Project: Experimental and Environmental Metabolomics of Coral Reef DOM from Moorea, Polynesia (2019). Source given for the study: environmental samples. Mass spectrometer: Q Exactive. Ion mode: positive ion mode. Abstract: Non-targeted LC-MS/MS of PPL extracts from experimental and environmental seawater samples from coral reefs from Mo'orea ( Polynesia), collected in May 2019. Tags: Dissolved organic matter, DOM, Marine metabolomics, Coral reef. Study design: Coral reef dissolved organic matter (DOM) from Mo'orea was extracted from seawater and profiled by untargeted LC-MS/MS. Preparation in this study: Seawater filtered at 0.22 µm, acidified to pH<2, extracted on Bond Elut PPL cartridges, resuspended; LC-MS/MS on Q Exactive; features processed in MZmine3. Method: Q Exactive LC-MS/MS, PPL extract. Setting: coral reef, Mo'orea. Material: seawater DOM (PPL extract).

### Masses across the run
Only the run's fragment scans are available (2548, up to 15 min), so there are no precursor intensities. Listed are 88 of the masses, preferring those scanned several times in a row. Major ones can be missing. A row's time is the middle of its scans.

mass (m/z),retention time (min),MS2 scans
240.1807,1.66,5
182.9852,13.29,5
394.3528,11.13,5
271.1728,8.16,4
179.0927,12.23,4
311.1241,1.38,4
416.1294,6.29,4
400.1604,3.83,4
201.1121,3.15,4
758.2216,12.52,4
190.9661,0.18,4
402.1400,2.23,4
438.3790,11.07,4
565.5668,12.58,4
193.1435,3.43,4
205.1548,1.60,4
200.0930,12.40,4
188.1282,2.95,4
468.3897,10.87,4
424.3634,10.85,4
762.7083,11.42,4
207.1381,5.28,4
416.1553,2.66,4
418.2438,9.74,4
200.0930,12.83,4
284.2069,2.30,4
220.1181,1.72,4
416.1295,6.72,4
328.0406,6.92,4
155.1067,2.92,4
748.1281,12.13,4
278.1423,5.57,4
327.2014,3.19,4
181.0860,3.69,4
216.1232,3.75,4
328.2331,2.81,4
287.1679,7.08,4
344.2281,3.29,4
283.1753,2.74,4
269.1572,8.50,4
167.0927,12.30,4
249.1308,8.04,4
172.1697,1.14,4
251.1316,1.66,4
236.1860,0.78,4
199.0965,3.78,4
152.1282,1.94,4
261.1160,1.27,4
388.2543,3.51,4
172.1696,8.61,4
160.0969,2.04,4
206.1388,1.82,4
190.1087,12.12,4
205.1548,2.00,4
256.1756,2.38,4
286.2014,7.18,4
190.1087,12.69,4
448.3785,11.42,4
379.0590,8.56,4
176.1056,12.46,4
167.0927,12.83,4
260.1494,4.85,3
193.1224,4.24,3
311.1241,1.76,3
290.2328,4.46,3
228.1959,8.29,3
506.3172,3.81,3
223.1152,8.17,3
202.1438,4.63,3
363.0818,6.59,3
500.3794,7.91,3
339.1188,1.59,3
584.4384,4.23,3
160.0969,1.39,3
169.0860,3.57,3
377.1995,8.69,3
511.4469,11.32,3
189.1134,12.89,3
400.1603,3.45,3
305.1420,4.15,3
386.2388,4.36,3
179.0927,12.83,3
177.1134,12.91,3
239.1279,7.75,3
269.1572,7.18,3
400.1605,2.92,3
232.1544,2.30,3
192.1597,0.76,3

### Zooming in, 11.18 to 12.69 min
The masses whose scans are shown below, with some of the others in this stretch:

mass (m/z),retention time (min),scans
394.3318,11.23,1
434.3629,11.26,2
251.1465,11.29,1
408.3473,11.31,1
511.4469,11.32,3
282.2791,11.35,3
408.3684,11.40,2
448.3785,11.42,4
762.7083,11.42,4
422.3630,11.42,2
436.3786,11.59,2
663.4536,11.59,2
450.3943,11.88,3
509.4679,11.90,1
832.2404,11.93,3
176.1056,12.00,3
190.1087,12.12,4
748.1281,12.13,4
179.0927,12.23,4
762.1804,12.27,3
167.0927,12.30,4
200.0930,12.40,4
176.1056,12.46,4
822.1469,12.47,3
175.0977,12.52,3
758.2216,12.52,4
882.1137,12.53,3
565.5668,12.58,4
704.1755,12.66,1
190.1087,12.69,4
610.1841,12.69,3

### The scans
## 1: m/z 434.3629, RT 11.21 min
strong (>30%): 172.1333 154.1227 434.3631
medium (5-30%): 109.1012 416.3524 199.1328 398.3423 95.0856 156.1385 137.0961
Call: Assigned ions: 416.3524 C27H46NO2+, 172.1333 C9H18NO2+, 154.1227 C9H16NO+, 109.1012 C8H13+. Composition C27H48NO3+; not identified further. (p = 0.99)

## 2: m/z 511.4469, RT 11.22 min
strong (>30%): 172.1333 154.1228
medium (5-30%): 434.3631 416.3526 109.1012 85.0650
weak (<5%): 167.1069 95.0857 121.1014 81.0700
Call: Fragments: 434.3631 C27H48NO3+, 416.3526 C27H46NO2+, 172.1333 C9H18NO2+, 154.1228 C9H16NO+, 109.1012 C8H13+, 85.0650 C5H9O+. Composition C30H59N2O4+; not identified further. (p = 0.91)

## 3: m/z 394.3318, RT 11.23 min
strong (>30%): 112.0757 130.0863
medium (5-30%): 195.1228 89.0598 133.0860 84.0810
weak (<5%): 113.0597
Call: Fragment formulas: 130.0863 C6H12NO2+, 112.0757 C6H10NO+, 84.0810 C5H10N+. Likely formula C24H43NO3 ([M+H]+, ion C24H44NO3+). (p = 0.85)

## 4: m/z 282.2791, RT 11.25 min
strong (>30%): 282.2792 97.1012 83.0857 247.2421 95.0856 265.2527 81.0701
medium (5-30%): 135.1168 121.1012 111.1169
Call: Fragment formulas: 247.2421 C18H31+, 97.1012 C7H13+, 95.0856 C7H11+, 83.0857 C6H11+. Composition C18H36NO+; not identified further. (p = 1.00) Class: Fatty Acyls.

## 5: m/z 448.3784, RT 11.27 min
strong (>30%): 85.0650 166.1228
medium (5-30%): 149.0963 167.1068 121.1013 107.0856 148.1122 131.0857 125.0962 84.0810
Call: Composition C28H50NO3+; not identified further. (p = 0.99)

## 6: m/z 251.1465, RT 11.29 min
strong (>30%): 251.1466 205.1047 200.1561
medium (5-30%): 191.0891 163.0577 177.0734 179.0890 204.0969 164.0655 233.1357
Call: Assigned product ions: 233.1357 C15H21S+, 205.1047 C13H17S+, 191.0891 C12H15S+, 179.0890 C11H15S+, 177.0734 C11H13S+, 163.0577 C10H11S+. Ion formula probably C15H23OS+. (p = 0.87)

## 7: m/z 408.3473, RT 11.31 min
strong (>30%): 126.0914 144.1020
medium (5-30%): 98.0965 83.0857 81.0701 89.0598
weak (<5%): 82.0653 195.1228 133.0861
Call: Peaks explained: 144.1020 C7H14NO2+, 126.0914 C7H12NO+, 98.0965 C6H12N+. Likely formula C25H45NO3 ([M+H]+, ion C25H46NO3+). (p = 0.80)

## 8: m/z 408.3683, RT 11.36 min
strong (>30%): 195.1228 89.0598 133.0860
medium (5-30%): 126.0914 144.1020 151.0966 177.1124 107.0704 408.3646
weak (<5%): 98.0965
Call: Fragment formulas: 195.1228 C8H19O5+, 151.0966 C6H15O4+, 107.0704 C4H11O3+. Composition C22H50NO5+; not identified further. (p = 0.99)

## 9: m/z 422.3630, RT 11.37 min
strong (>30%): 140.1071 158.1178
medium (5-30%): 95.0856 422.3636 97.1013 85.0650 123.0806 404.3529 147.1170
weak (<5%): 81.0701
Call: Assigned ions: 158.1178 C8H16NO2+, 140.1071 C8H14NO+, 95.0856 C7H11+. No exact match. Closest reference: FA 18:1 amide of gamma-aminobutyric acid ([M+H]+ 368.3159), shifted by +54.0470 (+C4H6). Formula C26H47NO3, [M+H]+. The formula is firmer than the structure.

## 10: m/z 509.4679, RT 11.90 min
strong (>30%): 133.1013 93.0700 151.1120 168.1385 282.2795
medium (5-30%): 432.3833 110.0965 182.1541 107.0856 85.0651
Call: Composition C31H61N2O3+; not identified further. This ion alone may not settle the call. (p = 0.90)

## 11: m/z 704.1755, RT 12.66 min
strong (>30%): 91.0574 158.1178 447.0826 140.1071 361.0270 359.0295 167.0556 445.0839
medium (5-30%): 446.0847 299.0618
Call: Fragments with one fitting formula: 158.1178 C8H16NO2+, 140.1071 C8H14NO+.

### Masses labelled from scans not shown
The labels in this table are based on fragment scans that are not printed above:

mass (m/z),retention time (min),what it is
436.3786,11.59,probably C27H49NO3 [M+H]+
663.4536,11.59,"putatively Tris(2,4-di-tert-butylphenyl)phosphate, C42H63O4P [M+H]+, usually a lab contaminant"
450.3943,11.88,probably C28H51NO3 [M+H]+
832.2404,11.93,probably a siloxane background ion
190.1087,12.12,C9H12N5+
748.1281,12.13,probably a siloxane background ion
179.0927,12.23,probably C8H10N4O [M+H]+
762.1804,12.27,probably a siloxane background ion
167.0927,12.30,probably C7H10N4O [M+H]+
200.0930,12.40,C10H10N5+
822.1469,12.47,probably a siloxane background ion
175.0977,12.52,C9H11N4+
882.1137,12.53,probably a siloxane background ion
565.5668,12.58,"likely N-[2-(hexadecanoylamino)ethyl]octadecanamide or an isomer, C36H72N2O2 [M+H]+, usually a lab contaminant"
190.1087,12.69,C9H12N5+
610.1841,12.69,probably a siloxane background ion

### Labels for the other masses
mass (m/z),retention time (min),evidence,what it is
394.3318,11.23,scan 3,probably C24H43NO3 [M+H]+
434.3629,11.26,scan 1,C27H48NO3+
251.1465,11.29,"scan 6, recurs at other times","tentatively C15H23OS+ (perhaps background, or a peak's tail)"
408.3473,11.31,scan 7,probably C25H45NO3 [M+H]+
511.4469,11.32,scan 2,C30H59N2O4+
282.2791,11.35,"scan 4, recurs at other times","C18H36NO+ (perhaps background, or a peak's tail)"
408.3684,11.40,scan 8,"C22H50NO5+, in a PEG-type series, so probably a contaminant"
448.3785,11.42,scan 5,C28H50NO3+
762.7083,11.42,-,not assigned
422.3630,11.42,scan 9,probably C26H47NO3 [M+H]+
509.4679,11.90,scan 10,probably C31H61N2O3+
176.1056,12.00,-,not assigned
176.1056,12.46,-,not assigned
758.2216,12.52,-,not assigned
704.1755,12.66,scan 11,not assigned